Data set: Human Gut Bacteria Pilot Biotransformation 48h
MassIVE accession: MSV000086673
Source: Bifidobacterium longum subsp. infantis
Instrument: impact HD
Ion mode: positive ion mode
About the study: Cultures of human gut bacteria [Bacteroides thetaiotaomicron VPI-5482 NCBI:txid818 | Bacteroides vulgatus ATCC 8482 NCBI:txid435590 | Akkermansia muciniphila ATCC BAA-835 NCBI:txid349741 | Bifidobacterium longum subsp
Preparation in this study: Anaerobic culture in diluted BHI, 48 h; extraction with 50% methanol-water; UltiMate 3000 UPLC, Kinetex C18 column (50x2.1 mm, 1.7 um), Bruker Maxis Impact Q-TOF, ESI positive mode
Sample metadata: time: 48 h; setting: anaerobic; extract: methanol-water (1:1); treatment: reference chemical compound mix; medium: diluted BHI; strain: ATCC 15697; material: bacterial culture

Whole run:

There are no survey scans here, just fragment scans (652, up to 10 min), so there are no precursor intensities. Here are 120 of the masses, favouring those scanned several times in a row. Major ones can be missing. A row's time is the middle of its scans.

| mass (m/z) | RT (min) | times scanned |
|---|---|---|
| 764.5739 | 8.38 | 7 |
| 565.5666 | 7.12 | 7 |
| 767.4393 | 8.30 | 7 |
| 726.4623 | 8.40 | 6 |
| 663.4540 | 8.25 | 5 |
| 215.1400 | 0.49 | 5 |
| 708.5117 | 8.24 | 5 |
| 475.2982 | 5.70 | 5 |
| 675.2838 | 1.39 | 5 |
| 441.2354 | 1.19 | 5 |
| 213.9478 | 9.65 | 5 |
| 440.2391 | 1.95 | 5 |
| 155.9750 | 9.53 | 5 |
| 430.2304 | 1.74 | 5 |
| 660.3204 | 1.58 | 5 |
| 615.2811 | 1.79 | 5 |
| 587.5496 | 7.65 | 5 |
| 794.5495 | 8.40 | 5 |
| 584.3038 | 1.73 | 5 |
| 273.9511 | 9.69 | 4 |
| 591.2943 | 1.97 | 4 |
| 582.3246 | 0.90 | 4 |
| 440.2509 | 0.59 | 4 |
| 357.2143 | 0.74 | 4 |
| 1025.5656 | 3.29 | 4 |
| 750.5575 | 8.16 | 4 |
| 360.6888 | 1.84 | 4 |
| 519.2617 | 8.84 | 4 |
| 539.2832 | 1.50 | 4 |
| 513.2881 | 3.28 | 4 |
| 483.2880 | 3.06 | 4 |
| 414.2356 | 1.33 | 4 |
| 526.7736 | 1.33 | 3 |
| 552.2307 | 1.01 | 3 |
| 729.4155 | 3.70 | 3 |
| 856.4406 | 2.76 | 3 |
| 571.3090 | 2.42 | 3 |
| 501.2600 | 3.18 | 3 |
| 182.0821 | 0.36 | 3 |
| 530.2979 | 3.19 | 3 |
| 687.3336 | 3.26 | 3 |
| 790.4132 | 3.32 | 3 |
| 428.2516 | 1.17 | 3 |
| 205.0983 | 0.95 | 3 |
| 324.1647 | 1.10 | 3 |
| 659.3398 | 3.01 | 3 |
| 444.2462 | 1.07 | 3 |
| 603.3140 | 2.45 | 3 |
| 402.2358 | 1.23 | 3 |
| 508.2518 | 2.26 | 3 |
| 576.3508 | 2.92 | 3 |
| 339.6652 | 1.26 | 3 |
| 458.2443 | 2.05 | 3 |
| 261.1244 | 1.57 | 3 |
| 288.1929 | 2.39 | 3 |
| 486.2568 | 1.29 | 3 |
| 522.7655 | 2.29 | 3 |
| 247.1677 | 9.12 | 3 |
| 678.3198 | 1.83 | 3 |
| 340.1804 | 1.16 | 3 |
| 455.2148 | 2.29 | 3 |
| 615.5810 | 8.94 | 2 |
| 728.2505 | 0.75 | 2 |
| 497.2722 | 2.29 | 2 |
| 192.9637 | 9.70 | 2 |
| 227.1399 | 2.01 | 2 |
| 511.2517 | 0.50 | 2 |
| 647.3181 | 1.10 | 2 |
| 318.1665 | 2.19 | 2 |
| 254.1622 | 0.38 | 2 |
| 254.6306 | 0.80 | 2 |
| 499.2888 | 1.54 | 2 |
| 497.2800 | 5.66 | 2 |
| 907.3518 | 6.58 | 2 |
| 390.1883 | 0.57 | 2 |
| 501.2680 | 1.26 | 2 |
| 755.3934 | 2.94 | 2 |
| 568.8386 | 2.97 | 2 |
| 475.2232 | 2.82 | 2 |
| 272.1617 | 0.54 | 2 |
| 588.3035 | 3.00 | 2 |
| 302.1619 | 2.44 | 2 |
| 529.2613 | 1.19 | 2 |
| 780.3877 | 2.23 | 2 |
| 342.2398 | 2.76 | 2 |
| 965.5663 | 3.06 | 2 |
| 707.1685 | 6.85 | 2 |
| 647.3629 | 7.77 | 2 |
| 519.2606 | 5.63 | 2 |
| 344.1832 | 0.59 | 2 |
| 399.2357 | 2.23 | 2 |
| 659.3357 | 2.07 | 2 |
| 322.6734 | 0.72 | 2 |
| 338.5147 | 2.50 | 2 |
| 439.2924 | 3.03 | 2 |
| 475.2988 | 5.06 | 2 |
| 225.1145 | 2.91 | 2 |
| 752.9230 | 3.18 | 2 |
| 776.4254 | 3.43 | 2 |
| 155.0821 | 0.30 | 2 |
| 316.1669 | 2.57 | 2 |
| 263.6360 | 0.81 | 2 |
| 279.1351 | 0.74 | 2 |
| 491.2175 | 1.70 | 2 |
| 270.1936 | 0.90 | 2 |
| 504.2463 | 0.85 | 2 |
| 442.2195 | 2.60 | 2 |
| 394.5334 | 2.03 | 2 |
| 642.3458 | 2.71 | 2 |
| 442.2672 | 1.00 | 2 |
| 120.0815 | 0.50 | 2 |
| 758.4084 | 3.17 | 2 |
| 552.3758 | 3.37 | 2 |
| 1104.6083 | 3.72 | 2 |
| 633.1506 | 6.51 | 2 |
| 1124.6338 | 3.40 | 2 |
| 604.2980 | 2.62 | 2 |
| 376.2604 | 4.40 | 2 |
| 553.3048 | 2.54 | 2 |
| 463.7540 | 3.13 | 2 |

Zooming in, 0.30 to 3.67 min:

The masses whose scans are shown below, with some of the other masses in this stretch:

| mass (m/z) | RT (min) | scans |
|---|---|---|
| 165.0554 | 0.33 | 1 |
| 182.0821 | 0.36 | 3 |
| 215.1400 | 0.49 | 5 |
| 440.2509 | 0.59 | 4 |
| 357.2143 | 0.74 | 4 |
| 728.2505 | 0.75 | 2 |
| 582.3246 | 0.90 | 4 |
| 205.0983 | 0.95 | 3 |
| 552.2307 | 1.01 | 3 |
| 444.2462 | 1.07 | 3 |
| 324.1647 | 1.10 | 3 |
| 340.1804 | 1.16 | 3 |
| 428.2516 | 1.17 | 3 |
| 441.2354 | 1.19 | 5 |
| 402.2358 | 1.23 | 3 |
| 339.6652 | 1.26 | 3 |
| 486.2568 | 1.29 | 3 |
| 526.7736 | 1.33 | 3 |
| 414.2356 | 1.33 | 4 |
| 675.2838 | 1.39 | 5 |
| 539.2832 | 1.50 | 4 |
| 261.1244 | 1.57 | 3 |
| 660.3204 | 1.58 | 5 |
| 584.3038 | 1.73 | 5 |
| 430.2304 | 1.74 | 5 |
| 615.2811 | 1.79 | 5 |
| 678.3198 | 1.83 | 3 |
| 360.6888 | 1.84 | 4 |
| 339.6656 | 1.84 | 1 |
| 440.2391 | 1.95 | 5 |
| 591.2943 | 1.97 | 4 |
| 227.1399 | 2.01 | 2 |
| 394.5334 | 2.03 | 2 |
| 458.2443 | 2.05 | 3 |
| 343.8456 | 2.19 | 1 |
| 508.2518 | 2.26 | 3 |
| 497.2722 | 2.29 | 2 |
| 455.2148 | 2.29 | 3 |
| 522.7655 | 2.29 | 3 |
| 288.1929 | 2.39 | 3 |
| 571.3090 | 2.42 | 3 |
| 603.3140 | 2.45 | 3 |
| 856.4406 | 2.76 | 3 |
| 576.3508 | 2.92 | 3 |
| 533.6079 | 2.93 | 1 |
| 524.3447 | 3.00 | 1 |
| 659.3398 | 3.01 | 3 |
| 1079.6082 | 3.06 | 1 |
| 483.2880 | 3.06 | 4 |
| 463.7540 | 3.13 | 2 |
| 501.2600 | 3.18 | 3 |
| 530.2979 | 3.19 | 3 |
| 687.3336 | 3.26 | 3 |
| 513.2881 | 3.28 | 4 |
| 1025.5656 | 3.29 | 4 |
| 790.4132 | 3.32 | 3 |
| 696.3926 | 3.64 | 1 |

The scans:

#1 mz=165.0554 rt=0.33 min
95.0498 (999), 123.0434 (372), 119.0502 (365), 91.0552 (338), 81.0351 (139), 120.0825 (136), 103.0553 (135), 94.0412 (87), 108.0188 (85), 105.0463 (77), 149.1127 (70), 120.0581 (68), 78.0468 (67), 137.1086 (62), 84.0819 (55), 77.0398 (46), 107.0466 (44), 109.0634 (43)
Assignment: Mass differences fit CH2O2 to 119.0502, C2H2O3 to 91.0552. Low-mass fragments fit 103.0553 C8H7+, 91.0552 C7H7+, 81.0351 C5H5O+. Commonly read as 91.0552 (benzyl or tropylium), though other structures fit. Formula: undetermined. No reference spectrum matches.

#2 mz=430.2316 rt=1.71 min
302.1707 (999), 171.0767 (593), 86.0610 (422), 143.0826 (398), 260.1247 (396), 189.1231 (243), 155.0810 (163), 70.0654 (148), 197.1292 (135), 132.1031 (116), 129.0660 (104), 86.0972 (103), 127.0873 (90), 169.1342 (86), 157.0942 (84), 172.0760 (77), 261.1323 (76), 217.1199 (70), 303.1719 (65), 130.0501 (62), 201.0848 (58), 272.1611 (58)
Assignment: Ion C18H32N5O7+, likely [M+H]+ of C18H31N5O7; structure open. Likely class: Carboxylic acids and derivatives. This scan alone may not settle the call.
Candidates for C18H31N5O7 [M+H]+, with the chance of each:
- CC(C)CC(NC(=O)CN)C(=O)N1CC(O)CC1C(=O)NCC(=O)NC(C)C(=O)O (in silico), p=8%
- CCC(C)C(NC(=O)CN)C(=O)N1CC(O)CC1C(=O)NCC(=O)NC(C)C(=O)O (in silico), p=3%
- none of these, p=89%
Peak formulas, by exact mass:
- 302.1707 = C8H24N5O7+ (C10H8 lost)
- 272.1611 = C12H22N3O4+ (C6H10N2O3 lost)
- 260.1247 = C10H18N3O5+ (C8H14N2O2 lost)
- 217.1199 = C9H17N2O4+
- 197.1292 = C10H17N2O2+
- 172.0760 = C11H10NO+
- 171.0767 = C7H11N2O3+
- 169.1342 = C9H17N2O+
- 155.0810 = C5H9N5O+•
- 143.0826 = C6H11N2O2+
- 132.1031 = C6H14NO2+
- 130.0501 = C5H8NO3+
- 129.0660 = C5H9N2O2+
- 127.0873 = C6H11N2O+
- 86.0972 = C5H12N+
- 86.0610 = C4H8NO+
- 70.0654 = C4H8N+

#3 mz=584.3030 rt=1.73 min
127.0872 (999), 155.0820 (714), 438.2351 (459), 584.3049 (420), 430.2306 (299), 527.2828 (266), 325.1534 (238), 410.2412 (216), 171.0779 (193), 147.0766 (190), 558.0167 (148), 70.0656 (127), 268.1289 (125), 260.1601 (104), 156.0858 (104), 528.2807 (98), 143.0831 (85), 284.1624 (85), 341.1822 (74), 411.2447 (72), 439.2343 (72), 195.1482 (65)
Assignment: Ion C25H42N7O9+, likely [M+H]+ of C25H41N7O9; structure open.
Peak formulas, by exact mass:
- 584.3049 = precursor
- 528.2807 = C22H38N7O8+ (C3H4O lost)
- 527.2828 = C23H39N6O8+ (C2H3NO lost)
- 171.0779 = C7H11N2O3+
- 155.0820 = C7H11N2O2+
- 147.0766 = C5H11N2O3+
- 143.0831 = C6H11N2O2+
- 127.0872 = C6H11N2O+
- 70.0656 = C4H8N+

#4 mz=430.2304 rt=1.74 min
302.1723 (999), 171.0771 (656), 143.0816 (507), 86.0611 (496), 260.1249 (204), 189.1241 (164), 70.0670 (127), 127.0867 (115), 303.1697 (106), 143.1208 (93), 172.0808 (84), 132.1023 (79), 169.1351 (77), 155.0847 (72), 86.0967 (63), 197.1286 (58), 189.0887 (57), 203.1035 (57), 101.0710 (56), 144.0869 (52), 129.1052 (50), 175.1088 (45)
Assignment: Ion C18H32N5O7+, likely [M+H]+ of C18H31N5O7; structure open. Likely class: Carboxylic acids and derivatives. This scan alone may not settle the call.
Candidates for C18H31N5O7 [M+H]+, with the chance of each:
- CC(C)CC(NC(=O)CN)C(=O)N1CC(O)CC1C(=O)NCC(=O)NC(C)C(=O)O (in silico), p=8%
- CCC(C)C(NC(=O)CN)C(=O)N1CC(O)CC1C(=O)NCC(=O)NC(C)C(=O)O (in silico), p=3%
- none of these, p=89%
Peak formulas, by exact mass:
- 302.1723 = C13H24N3O5+ (C5H8N2O2 lost)
- 260.1249 = C10H18N3O5+ (C8H14N2O2 lost)
- 203.1035 = C8H15N2O4+
- 197.1286 = C10H17N2O2+
- 189.1241 = C8H17N2O3+
- 189.0887 = C7H13N2O4+
- 175.1088 = C7H15N2O3+
- 171.0771 = C7H11N2O3+
- 169.1351 = C9H17N2O+
- 143.0816 = C6H11N2O2+
- 132.1023 = C6H14NO2+
- 127.0867 = C6H11N2O+
- 101.0710 = C4H9N2O+
- 86.0967 = C5H12N+
- 86.0611 = C4H8NO+

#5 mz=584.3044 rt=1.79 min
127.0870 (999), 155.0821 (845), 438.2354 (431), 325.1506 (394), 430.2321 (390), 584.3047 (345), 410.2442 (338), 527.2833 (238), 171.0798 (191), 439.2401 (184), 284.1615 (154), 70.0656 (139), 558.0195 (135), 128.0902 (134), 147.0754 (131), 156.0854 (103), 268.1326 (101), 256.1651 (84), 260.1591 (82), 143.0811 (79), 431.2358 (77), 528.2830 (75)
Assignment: Ion C25H42N7O9+, likely [M+H]+ of C25H41N7O9; structure open.
Peak formulas, by exact mass:
- 584.3047 = precursor
- 528.2830 = C22H38N7O8+ (C3H4O lost)
- 527.2833 = C23H39N6O8+ (C2H3NO lost)
- 430.2321 = C18H32N5O7+ (C7H10N2O2 lost)
- 171.0798 = C10H9N3+•
- 155.0821 = C7H11N2O2+
- 127.0870 = C6H11N2O+
- 70.0656 = C4H8N+

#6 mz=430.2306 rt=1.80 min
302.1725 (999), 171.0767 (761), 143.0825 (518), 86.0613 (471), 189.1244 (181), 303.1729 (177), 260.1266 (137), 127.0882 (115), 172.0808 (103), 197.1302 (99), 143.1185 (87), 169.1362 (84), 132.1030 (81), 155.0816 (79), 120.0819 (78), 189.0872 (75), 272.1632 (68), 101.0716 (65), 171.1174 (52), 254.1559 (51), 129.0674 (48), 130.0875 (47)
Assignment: Ion C18H32N5O7+, likely [M+H]+ of C18H31N5O7; structure open. This scan alone may not settle the call.
Peak formulas, by exact mass:
- 302.1725 = C13H24N3O5+ (C5H8N2O2 lost)
- 272.1632 = C12H22N3O4+ (C6H10N2O3 lost)
- 260.1266 = C10H18N3O5+ (C8H14N2O2 lost)
- 197.1302 = C10H17N2O2+
- 189.1244 = C8H17N2O3+
- 189.0872 = C7H13N2O4+
- 171.1174 = C13H15+
- 171.0767 = C7H11N2O3+
- 155.0816 = C7H11N2O2+
- 143.1185 = C7H15N2O+
- 143.0825 = C6H11N2O2+
- 132.1030 = C6H14NO2+
- 130.0875 = C6H12NO2+
- 129.0674 = C5H9N2O2+
- 127.0882 = C6H11N2O+
- 120.0819 = C8H10N+
- 101.0716 = C4H9N2O+
- 86.0613 = C4H8NO+

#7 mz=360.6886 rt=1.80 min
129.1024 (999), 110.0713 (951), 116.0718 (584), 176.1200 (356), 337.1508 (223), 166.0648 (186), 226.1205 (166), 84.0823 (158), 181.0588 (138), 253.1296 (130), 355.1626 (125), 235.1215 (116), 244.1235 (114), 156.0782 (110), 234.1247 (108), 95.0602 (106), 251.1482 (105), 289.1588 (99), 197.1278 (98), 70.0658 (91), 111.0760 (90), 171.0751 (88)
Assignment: Low-mass fragments fit 116.0718 C5H10NO2+, 110.0713 C5H8N3+, 84.0823 C5H10N+, 70.0658 C4H8N+. Commonly read as 110.0713 (histidine immonium), 84.0823 (lysine or pipecolate immonium), though other structures fit. Formula: undetermined. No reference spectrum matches.

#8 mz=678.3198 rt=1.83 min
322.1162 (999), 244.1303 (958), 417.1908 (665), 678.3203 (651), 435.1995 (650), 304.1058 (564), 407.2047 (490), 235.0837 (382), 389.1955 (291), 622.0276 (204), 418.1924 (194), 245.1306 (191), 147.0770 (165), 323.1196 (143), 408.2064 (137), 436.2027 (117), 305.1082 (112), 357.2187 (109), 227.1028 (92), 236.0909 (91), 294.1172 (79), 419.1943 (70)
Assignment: Best ion formula, uncertain: C29H44N9O10+.
Peak formulas, by exact mass:
- 678.3203 = precursor
- 294.1172 = C7H16N7O6+
- 245.1306 = C14H17N2O2+
- 236.0909 = C8H10N7O2+
- 147.0770 = C5H11N2O3+

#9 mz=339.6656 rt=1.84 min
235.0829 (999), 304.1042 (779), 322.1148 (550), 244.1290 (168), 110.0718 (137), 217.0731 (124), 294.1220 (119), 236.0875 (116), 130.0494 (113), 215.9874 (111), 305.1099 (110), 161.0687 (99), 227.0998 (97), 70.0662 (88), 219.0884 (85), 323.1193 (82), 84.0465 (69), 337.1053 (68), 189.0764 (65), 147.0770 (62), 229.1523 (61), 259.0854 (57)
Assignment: Low-mass fragments fit 70.0662 C4H8N+. Formula: undetermined. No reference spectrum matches.

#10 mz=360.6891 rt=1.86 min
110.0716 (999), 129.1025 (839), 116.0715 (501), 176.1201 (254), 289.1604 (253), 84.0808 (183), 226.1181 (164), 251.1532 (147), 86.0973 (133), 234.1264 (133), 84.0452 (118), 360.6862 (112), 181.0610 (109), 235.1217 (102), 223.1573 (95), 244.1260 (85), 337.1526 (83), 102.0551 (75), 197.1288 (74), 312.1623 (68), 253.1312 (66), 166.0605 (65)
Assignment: Low-mass fragments fit 116.0715 C5H10NO2+, 102.0551 C4H8NO2+, 86.0973 C5H12N+, 84.0808 C5H10N+, 84.0452 C4H6NO+. Commonly read as 84.0808 (lysine or pipecolate immonium), though other structures fit. Formula: undetermined. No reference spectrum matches.

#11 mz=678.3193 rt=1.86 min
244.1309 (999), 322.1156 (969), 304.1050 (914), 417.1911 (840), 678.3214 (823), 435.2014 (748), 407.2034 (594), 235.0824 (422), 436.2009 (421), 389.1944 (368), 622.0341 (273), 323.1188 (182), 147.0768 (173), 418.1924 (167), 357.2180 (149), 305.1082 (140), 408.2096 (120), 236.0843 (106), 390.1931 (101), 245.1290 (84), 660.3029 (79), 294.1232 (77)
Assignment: Best ion formula, uncertain: C29H44N9O10+.
Peak formulas, by exact mass:
- 678.3214 = precursor
- 245.1290 = C14H17N2O2+
- 147.0768 = C5H11N2O3+

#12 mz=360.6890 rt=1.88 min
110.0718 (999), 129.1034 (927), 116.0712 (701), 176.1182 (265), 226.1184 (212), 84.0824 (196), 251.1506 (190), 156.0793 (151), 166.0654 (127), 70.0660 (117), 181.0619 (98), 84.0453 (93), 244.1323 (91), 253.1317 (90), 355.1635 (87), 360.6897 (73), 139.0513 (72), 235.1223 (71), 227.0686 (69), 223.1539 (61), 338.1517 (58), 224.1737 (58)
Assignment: Low-mass fragments fit 116.0712 C5H10NO2+, 84.0824 C5H10N+, 84.0453 C4H6NO+, 70.0660 C4H8N+. Commonly read as 84.0824 (lysine or pipecolate immonium), though other structures fit. Formula: undetermined. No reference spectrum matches.

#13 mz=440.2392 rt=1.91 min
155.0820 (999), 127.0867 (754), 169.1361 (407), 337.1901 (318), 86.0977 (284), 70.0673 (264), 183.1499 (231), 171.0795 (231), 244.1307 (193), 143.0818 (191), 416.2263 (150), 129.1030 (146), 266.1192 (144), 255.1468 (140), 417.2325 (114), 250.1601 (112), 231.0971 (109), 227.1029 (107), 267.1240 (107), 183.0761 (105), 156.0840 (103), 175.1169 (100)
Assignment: Low-mass fragments fit 143.0818 C6H11N2O2+, 86.0977 C5H12N+. Commonly read as 86.0977 (leucine or isoleucine immonium), though other structures fit. Formula: undetermined. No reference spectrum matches.

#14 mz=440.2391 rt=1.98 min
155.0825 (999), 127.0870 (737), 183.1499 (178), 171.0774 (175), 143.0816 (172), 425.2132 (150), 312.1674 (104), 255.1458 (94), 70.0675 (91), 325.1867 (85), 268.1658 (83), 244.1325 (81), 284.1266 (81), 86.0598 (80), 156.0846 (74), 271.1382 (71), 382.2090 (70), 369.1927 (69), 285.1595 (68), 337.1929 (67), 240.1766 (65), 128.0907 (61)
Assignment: Low-mass fragments fit 86.0598 C4H8NO+. Formula: undetermined. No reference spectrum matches.

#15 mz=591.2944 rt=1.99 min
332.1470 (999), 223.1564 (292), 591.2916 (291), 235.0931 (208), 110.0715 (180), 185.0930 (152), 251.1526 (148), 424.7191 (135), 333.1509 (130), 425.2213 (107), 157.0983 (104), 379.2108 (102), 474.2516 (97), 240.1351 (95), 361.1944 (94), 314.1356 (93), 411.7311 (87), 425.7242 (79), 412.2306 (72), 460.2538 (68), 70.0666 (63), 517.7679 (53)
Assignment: Low-mass fragments fit 110.0715 C5H8N3+, 70.0666 C4H8N+. Commonly read as 110.0715 (histidine immonium), though other structures fit. Formula: undetermined. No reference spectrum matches.

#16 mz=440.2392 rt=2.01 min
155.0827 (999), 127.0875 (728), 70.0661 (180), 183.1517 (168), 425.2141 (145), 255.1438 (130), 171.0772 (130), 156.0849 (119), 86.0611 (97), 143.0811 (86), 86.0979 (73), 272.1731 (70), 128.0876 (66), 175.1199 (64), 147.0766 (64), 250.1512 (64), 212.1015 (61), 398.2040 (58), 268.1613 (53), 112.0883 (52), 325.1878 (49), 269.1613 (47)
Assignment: Low-mass fragments fit 171.0772 C7H11N2O3+, 147.0766 C5H11N2O3+, 86.0979 C5H12N+, 86.0611 C4H8NO+, 70.0661 C4H8N+. Commonly read as 70.0661 (proline immonium), though other structures fit. Formula: undetermined. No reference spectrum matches.

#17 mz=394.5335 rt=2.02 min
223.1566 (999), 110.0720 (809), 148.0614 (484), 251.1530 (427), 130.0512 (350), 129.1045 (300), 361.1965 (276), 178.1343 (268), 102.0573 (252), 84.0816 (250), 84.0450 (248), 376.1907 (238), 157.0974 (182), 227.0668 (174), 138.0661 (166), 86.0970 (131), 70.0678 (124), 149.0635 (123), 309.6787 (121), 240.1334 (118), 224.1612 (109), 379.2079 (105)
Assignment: Low-mass fragments fit 130.0512 C5H8NO3+, 86.0970 C5H12N+, 84.0816 C5H10N+, 84.0450 C4H6NO+. Commonly read as 84.0816 (lysine or pipecolate immonium), 84.0450 (glutamate or glutamine fragment), though other structures fit. Formula: undetermined. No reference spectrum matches.

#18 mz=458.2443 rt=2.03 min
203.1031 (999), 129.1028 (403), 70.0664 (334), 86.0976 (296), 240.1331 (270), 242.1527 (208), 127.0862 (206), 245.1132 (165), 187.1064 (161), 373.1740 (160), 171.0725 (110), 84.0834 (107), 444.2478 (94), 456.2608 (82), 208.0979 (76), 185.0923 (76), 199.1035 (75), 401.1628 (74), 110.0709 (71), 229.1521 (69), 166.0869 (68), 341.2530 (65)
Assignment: Low-mass fragments fit 86.0976 C5H12N+, 70.0664 C4H8N+. Commonly read as 86.0976 (leucine or isoleucine immonium), 70.0664 (proline immonium), though other structures fit. Formula: undetermined. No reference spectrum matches.

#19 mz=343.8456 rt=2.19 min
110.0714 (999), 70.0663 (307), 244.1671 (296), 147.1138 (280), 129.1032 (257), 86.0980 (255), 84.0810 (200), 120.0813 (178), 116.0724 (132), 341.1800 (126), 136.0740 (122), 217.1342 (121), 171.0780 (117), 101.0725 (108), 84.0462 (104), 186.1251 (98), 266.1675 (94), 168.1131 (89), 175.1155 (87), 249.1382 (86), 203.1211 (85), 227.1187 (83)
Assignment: Low-mass fragments fit 120.0813 C8H10N+, 116.0724 C5H10NO2+, 110.0714 C5H8N3+, 101.0725 C4H9N2O+, 86.0980 C5H12N+, 84.0810 C5H10N+, 70.0663 C4H8N+. Commonly read as 120.0813 (phenylalanine immonium), 110.0714 (histidine immonium), 86.0980 (leucine or isoleucine immonium), though other structures fit. Formula: undetermined. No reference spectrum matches.

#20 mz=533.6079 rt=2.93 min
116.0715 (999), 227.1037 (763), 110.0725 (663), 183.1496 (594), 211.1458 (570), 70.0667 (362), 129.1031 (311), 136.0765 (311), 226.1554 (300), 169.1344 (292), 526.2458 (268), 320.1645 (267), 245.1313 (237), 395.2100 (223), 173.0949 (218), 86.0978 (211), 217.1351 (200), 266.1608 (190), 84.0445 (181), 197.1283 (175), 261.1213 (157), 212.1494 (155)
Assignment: Low-mass fragments fit 116.0715 C5H10NO2+, 86.0978 C5H12N+, 84.0445 C4H6NO+, 70.0667 C4H8N+. Commonly read as 86.0978 (leucine or isoleucine immonium), 84.0445 (glutamate or glutamine fragment), 70.0667 (proline immonium), though other structures fit. Formula: undetermined. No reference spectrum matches.

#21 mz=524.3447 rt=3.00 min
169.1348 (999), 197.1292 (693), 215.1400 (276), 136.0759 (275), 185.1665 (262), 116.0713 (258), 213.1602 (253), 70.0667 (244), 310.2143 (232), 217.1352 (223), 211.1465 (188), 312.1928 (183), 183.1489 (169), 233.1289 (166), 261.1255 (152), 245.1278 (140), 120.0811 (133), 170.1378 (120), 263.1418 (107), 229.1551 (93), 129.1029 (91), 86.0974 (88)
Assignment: Tentatively CC(C)CC(NC(=O)C(N)C(C)C)C(=O)N1CCCC1C(=O)NC(C(=O)N1CCCC1C(=O)O)C(C)C or a related isomer (C26H45N5O6, [M+H]+). Likely class: Polypeptides. This scan alone may not settle the call.
Candidates for C26H45N5O6 [M+H]+, with the chance of each:
- CC(C)CC(NC(=O)C(N)C(C)C)C(=O)N1CCCC1C(=O)NC(C(=O)N1CCCC1C(=O)O)C(C)C, p=36%
- CCC(C)C(NC(=O)C(N)C(C)C)C(=O)N1CCCC1C(=O)NC(C(=O)N1CCCC1C(=O)O)C(C)C (in silico), p=4%
- none of these, p=60%
Peak formulas, by exact mass:
- 312.1928 = C15H26N3O4+
- 310.2143 = C16H28N3O3+
- 263.1418 = C14H19N2O3+
- 261.1255 = C14H17N2O3+
- 233.1289 = C13H17N2O2+
- 229.1551 = C11H21N2O3+
- 217.1352 = C13H17N2O+
- 215.1400 = C10H19N2O3+
- 213.1602 = C11H21N2O2+
- 211.1465 = C11H19N2O2+
- 197.1292 = C10H17N2O2+
- 185.1665 = C10H21N2O+
- 169.1348 = C9H17N2O+
- 136.0759 = C8H10NO+
- 129.1029 = C6H13N2O+
- 120.0811 = C8H10N+
- 116.0713 = C5H10NO2+
- 86.0974 = C5H12N+
- 70.0667 = C4H8N+

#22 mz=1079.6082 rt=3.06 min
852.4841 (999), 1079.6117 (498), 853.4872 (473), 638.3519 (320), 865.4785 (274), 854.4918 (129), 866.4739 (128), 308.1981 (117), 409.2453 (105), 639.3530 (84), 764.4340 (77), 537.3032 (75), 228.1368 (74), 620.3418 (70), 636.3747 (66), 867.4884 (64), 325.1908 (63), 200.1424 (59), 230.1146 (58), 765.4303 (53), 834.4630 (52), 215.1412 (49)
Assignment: Tentatively CCC(C)C(NC(=O)C(N)CC(N)=O)C(=O)N1CCCC1C(=O)N1CCCC1C(=O)NC(CC(C)C)C(=O)NC(C(=O)NC(CCC(N)=O)C(=O)NC(C(=O)N1CCCC1C(=O)NC(C(=O)O)C(C)C)C(C)O)C(C)O or a related isomer (C49H82N12O15, [M+H]+). Likely class: Polypeptides.
Candidates for C49H82N12O15 [M+H]+, with the chance of each:
- CCC(C)C(NC(=O)C(N)CC(N)=O)C(=O)N1CCCC1C(=O)N1CCCC1C(=O)NC(CC(C)C)C(=O)NC(C(=O)NC(CCC(N)=O)C(=O)NC(C(=O)N1CCCC1C(=O)NC(C(=O)O)C(C)C)C(C)O)C(C)O, p=34%
- CC(C)CC(NC(=O)C1CCCN1C(=O)C1CCCN1C(=O)C(CC(C)C)NC(=O)C(N)CC(N)=O)C(=O)NC(C(=O)NC(CCC(N)=O)C(=O)NC(C(=O)N1CCCC1C(=O)NC(C(=O)O)C(C)C)C(C)O)C(C)O (in silico), p=3%
- none of these, p=63%
Peak formulas, by exact mass:
- 1079.6117 = precursor
- 215.1412 = C10H19N2O3+

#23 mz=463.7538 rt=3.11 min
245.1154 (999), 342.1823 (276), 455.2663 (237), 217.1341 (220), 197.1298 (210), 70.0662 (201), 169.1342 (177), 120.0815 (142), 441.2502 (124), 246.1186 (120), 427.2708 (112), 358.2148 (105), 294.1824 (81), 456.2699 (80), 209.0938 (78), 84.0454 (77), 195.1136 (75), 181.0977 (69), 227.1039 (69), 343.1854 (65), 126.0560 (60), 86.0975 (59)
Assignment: Low-mass fragments fit 120.0815 C8H10N+, 86.0975 C5H12N+, 84.0454 C4H6NO+, 70.0662 C4H8N+. Commonly read as 70.0662 (proline immonium), though other structures fit. Formula: undetermined. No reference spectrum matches.

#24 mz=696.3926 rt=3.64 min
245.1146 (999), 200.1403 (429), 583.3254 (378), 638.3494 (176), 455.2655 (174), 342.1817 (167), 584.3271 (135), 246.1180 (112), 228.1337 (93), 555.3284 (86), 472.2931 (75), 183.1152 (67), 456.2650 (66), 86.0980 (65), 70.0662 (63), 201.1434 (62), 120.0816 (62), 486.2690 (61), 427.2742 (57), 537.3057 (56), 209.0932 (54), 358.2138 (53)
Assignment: Low-mass fragments fit 120.0816 C8H10N+, 86.0980 C5H12N+, 70.0662 C4H8N+. Formula: undetermined. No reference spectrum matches.

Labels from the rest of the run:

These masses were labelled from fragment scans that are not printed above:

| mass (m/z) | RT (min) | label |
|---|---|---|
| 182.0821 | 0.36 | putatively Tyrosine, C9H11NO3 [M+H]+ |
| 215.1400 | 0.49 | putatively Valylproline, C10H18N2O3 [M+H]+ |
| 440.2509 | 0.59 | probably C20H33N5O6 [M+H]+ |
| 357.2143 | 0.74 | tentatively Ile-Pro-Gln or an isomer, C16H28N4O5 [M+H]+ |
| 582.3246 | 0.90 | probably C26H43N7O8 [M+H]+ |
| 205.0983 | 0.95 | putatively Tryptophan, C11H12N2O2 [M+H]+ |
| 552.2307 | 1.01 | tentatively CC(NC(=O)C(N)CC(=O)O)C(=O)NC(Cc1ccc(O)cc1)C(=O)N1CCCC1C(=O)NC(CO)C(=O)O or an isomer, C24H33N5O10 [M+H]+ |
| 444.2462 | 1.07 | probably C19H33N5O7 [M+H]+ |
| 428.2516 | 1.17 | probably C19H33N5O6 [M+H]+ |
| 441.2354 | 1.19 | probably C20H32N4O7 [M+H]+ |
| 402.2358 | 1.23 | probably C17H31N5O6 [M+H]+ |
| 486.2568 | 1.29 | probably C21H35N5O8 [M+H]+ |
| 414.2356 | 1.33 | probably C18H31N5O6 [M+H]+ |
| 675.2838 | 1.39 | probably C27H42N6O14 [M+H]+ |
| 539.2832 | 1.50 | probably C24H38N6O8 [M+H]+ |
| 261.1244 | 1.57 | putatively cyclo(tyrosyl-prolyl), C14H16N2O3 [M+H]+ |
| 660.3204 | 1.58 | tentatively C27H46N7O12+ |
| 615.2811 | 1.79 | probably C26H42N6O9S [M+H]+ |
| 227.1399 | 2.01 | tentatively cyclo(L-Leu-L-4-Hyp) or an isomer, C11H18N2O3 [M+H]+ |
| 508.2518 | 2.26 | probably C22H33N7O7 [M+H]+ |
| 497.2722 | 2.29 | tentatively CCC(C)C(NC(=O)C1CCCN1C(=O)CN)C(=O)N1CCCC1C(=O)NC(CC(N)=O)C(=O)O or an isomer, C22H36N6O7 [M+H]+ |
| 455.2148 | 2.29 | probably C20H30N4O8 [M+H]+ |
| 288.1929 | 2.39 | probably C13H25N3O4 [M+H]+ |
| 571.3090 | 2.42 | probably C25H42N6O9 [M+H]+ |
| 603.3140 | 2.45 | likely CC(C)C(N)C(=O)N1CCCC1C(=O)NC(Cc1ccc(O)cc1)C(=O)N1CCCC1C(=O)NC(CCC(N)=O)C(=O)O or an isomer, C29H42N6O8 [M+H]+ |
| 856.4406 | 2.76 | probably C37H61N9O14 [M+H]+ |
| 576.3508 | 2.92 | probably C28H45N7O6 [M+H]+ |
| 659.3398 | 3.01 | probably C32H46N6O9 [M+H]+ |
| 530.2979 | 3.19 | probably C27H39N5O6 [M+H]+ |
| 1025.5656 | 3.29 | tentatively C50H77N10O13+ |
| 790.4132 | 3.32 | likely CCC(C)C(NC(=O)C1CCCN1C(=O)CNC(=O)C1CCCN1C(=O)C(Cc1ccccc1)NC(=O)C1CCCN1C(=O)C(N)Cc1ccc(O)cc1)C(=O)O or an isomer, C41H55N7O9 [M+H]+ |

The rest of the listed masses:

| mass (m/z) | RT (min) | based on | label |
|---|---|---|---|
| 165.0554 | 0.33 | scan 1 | unlabelled |
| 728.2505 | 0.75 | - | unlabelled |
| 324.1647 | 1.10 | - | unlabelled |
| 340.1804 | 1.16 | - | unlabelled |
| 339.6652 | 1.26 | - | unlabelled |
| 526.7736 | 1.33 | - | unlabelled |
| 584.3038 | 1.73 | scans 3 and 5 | probably C25H41N7O9 [M+H]+ |
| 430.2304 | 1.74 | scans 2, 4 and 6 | probably C18H31N5O7 [M+H]+ |
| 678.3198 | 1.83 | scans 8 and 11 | tentatively C29H44N9O10+ |
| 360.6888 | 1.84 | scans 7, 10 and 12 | unlabelled |
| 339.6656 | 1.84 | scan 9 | unlabelled |
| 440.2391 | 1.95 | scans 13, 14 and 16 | unlabelled |
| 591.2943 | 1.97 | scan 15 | unlabelled |
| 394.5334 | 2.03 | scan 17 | unlabelled |
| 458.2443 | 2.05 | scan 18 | unlabelled |
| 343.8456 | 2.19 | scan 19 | unlabelled |
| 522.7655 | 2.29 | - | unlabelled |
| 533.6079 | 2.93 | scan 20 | unlabelled |
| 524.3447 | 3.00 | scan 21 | tentatively CC(C)CC(NC(=O)C(N)C(C)C)C(=O)N1CCCC1C(=O)NC(C(=O)N1CCCC1C(=O)O)C(C)C or an isomer, C26H45N5O6 [M+H]+ |
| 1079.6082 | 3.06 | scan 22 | tentatively CCC(C)C(NC(=O)C(N)CC(N)=O)C(=O)N1CCCC1C(=O)N1CCCC1C(=O)NC(CC(C)C)C(=O)NC(C(=O)NC(CCC(N)=O)C(=O)NC(C(=O)N1CCCC1C(=O)NC(C(=O)O)C(C)C)C(C)O)C(C)O or an isomer, C49H82N12O15 [M+H]+ |
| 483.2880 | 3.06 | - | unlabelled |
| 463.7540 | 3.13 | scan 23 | unlabelled |
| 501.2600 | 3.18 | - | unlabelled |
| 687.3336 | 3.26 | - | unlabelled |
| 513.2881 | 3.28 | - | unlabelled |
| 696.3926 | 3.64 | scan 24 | unlabelled |